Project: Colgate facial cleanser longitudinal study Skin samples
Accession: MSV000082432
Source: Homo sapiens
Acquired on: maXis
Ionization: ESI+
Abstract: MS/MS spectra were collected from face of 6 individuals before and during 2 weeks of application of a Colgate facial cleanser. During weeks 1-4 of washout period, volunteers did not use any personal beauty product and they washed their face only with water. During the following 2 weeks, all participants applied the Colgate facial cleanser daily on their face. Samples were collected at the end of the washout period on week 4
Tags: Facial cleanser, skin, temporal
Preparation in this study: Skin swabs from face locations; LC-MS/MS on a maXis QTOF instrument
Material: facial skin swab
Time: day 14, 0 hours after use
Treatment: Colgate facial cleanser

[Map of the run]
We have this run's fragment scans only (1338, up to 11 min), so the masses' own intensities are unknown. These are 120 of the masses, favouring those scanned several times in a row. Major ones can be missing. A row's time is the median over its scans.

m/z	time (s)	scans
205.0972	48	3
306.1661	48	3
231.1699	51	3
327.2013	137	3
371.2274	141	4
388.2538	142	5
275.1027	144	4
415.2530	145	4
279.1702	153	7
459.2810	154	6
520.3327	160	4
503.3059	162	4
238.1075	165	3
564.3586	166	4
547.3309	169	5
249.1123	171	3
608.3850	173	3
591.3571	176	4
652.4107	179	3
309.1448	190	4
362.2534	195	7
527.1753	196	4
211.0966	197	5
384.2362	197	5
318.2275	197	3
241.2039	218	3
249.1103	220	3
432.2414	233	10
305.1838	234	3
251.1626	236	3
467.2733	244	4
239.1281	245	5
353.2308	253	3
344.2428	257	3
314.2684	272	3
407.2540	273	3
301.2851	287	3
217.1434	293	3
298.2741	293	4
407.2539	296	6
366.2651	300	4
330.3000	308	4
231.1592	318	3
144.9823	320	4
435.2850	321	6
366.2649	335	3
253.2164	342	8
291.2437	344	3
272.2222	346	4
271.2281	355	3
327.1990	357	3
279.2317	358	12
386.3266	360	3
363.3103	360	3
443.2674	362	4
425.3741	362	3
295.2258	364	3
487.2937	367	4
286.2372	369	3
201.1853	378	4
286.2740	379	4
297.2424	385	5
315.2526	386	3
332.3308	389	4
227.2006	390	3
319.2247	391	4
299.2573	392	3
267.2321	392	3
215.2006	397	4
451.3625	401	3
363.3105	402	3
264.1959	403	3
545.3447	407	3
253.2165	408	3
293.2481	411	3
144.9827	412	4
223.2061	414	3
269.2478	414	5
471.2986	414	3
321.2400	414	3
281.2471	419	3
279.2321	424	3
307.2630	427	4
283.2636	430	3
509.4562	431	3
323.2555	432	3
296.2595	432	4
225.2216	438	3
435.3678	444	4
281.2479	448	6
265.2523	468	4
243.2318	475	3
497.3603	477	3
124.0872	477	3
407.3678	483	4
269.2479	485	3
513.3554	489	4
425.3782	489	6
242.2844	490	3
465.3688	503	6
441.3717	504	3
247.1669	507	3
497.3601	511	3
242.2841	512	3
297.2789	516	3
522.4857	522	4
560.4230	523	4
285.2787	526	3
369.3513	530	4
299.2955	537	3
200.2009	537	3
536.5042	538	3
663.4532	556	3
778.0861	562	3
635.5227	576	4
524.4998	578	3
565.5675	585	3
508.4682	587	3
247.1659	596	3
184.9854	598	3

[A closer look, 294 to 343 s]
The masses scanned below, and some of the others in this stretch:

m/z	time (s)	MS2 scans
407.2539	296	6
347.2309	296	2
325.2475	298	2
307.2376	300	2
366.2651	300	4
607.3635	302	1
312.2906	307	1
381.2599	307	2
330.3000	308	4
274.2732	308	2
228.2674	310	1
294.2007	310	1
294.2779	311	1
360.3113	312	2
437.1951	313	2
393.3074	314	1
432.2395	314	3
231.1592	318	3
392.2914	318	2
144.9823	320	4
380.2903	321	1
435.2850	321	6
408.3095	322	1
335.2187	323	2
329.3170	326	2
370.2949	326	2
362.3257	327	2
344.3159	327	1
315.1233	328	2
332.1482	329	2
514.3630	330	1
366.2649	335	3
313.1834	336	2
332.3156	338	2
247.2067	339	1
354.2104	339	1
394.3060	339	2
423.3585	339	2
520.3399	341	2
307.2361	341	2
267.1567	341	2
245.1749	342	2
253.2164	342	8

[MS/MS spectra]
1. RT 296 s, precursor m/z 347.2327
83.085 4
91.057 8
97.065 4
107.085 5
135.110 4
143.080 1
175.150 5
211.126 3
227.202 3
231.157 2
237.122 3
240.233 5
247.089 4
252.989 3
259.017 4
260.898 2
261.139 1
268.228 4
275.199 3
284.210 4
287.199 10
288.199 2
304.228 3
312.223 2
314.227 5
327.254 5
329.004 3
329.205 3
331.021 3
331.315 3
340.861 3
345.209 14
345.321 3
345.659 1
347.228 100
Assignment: Precursor loses HNCO to 304.228. Small ions: 107.085 C8H11+, 83.085 C6H11+. No confident formula. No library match.

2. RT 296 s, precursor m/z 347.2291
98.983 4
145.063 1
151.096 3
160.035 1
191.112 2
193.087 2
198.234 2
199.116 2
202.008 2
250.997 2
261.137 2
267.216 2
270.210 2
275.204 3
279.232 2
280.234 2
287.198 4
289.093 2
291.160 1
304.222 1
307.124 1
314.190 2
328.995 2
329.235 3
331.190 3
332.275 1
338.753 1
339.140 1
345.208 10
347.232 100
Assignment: Best ion formula, uncertain: C20H31N2O3+. A better scan would help confirm this.

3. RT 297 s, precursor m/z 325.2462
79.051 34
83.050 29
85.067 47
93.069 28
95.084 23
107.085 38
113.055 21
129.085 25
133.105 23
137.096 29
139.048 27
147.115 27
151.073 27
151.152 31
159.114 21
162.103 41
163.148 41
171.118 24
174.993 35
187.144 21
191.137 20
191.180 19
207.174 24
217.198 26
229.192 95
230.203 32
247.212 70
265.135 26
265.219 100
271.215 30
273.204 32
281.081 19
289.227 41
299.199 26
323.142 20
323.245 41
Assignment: Best ion formula, uncertain: C18H33N2O3+. A better scan would help confirm this. Much of the strong signal is not assigned to this ion.

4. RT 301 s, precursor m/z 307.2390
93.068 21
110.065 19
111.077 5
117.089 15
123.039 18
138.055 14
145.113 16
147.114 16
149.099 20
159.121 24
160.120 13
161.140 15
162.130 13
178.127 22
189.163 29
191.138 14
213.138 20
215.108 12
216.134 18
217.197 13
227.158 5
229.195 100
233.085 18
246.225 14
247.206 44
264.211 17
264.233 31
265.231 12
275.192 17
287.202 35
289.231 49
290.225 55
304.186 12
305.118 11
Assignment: Precursor loses H2O to 289.231, C2H2O to 265.231, HNCO to 264.233. No confident formula. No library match.

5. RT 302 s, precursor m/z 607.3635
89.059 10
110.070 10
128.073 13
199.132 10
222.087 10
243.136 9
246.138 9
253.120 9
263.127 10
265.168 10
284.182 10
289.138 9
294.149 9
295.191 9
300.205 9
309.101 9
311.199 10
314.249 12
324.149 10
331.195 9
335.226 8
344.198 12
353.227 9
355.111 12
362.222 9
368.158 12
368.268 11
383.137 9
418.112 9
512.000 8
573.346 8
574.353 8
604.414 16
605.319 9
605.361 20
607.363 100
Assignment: Best ion formula, uncertain: C28H56NaO12+. This ion alone may not settle the call.

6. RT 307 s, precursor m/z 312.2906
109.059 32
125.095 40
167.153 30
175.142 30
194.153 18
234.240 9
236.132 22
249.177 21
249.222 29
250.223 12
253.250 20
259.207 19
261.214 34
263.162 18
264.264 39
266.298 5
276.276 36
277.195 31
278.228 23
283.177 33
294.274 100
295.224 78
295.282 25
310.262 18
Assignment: The ion is C19H38NO2+. A better scan would help confirm this. Much of the strong signal is not assigned to this ion.

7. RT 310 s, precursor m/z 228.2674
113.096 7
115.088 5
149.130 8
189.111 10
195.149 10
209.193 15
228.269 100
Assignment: Best ion formula, uncertain: C15H34N+. A better scan would help confirm this.

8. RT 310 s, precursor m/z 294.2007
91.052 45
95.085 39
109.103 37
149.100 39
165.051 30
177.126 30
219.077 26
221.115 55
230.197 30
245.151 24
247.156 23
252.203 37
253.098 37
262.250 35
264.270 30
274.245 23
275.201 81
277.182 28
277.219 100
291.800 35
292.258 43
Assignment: The ion is C15H29NNaO3+. This ion alone may not settle the call.

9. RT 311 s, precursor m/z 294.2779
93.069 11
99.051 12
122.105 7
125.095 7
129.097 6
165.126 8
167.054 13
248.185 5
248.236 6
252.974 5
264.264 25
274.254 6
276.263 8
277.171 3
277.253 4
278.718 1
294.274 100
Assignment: Precursor loses NH3 to 277.253, C2H6O to 248.236. No confident formula. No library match.

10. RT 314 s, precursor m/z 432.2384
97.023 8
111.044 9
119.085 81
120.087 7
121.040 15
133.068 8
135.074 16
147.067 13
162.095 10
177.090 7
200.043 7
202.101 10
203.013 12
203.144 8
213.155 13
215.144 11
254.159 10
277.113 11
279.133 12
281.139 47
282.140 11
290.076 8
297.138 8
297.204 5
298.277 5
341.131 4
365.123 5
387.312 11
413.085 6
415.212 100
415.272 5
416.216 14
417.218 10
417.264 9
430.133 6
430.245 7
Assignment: Ion C24H34NO6+, likely [M+NH4]+ of C24H30O6; structure open. A better scan would help confirm this. Estimated probability 0.86.
Peak formulas, by exact mass:
- 111.044: C6H7O2+
- 119.085: C9H11+
- 177.090: C11H13O2+
- 203.144: C14H19O+
- 215.144: C15H19O+
- 254.159: C10H24NO6+
- 281.139: C15H21O5+
- 297.204: C17H29O4+
- 415.212: C24H31O6+ (loss of NH3)
Candidates for C24H30O6 [M+NH4]+, with the chance of each:
- CCc1ccc(C2OC3COC(c4ccc(CC)cc4)OC3C(C(O)CO)O2)cc1 0.06
- Dimethyldibenzylidene sorbitol, Cc1ccc(C2OC3COC(c4ccc(C)c(C)c4)OC3C(C(O)CO)O2)cc1C 0.05
- Cc1ccc(C2OCC(C3OC(c4ccc(C)c(C)c4)OC3C(O)CO)O2)cc1C 0.05
- Cc1ccc(C2OCC(C(O)C(O)C3COC(c4ccc(C)c(C)c4)O3)O2)cc1C 0.04
- Cc1cc(C)cc(C2OC3COC(c4cc(C)cc(C)c4)OC3C(C(O)CO)O2)c1 0.03
- something else 0.77

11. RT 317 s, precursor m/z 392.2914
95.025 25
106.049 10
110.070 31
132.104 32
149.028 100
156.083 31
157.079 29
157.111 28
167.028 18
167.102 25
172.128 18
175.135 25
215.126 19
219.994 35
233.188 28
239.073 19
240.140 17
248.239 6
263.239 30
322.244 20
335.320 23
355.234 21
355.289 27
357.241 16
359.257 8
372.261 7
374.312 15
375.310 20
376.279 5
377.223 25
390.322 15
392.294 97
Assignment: Best ion formula, uncertain: C22H38N3O3+. A better scan would help confirm this. Much of the strong signal is not assigned to this ion.

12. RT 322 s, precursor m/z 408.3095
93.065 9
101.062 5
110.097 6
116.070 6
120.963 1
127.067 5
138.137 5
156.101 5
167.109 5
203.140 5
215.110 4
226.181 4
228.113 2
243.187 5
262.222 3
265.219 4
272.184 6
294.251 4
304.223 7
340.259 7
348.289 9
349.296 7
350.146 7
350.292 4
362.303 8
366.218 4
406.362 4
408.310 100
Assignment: Best ion formula, uncertain: C24H42NO4+.

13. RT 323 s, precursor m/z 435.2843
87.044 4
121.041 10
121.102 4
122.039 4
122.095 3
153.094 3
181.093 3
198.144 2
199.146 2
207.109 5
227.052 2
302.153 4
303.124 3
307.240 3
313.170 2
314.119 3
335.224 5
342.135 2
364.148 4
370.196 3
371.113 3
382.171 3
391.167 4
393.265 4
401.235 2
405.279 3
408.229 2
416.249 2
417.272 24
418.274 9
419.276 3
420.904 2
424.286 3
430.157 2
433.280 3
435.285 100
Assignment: Best ion formula, uncertain: C24H39N2O5+. A better scan would help confirm this. Estimated probability 0.76.
Peak formulas, by exact mass:
- 87.044: C4H7O2+
- 121.041: C6H5N2O+
- 121.102: C9H13+
- 199.146: C10H19N2O2+
- 307.240: C18H31N2O2+
- 335.224: C20H31O4+
- 393.265: C23H37O5+ (loss of CH2N2)
- 405.279: C23H37N2O4+ (loss of CH2O)
- 417.272: C24H37N2O4+ (loss of H2O)
- 435.285: C24H39N2O5+ (precursor)

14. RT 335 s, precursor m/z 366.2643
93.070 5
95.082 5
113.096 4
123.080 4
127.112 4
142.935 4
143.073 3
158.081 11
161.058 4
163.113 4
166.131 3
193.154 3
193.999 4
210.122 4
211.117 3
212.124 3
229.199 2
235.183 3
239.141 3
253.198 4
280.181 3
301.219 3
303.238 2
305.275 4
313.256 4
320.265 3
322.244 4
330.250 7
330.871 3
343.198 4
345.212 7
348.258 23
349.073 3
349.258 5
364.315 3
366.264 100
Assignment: Best ion formula, uncertain: C21H36NO4+.

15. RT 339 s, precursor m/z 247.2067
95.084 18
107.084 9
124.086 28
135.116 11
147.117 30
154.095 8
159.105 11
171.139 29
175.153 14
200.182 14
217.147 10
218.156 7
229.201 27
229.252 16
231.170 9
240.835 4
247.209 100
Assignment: Small ions: 147.117 C11H15+. No confident formula. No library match.

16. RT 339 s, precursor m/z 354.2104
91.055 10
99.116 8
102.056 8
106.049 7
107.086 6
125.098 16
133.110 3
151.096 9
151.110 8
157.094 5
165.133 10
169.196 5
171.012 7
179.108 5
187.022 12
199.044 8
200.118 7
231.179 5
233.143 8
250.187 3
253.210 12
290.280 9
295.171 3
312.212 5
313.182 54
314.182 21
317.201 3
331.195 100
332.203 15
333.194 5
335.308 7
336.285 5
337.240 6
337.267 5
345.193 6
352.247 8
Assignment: Small ions: 169.196 C12H25+, 107.086 C8H11+, 106.049 C3H8NO3+, 102.056 C4H8NO2+, 99.116 C7H15+, 91.055 C7H7+. No confident formula. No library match.

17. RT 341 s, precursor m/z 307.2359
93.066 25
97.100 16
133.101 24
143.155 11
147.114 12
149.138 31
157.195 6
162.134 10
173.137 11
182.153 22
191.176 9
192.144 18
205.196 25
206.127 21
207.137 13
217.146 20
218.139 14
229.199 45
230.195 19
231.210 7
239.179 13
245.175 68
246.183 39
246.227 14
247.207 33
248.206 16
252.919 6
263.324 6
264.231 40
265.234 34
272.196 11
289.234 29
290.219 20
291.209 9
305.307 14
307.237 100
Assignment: Precursor loses HNCO to 264.231. Small ions: 157.195 C11H25+, 143.155 C8H19N2+, 97.100 C7H13+. No confident formula. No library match.

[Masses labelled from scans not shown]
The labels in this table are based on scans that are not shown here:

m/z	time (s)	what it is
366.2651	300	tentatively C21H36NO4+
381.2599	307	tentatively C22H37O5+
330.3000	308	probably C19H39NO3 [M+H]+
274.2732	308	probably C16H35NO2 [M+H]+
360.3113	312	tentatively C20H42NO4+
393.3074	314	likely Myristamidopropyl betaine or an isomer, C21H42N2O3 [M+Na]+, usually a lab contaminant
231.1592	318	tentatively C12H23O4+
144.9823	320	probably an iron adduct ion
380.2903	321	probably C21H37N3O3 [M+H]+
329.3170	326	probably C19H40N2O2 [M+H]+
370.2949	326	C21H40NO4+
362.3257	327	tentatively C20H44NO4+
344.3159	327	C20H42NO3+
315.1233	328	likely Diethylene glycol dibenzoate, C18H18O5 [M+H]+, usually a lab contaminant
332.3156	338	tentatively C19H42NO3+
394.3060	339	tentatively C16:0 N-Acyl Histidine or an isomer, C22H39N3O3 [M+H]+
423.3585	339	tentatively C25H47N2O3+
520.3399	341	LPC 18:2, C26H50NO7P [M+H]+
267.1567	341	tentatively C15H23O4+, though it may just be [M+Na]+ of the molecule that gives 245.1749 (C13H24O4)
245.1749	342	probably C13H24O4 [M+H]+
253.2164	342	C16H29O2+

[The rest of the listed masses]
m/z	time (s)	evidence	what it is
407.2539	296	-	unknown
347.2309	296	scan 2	tentatively C20H31N2O3+
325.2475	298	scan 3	tentatively C18H33N2O3+ (the spectrum may be mixed)
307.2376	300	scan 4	unknown
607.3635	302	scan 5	tentatively C28H56NaO12+
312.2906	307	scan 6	probably C19H38NO2+ (the spectrum may be mixed)
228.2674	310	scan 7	tentatively C15H34N+
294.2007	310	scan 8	probably C15H29NNaO3+
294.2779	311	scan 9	unknown
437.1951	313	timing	probably [M+Na]+ of the molecule that gives 432.2395 (C24H30O6)
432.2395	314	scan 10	probably C24H30O6 [M+NH4]+
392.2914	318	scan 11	tentatively C22H38N3O3+ (the spectrum may be mixed)
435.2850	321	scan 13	tentatively C24H39N2O5+
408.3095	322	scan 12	tentatively C24H42NO4+
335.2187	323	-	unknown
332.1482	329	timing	probably [M+NH4]+ of the molecule that gives 315.1233 (likely Diethylene glycol dibenzoate), usually a lab contaminant
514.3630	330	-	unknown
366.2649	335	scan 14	tentatively C21H36NO4+
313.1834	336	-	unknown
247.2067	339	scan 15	unknown
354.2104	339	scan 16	unknown
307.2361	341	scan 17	unknown

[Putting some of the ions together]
- At 314 s, 2 masses probably come from one molecule, C24H30O6: 432.2395 [M+NH4]+ and 437.1951 [M+Na]+.
- At 328 s, 2 masses probably come from one molecule, likely Diethylene glycol dibenzoate (C18H18O5), usually a lab contaminant: 315.1233 [M+H]+ and 332.1482 [M+NH4]+.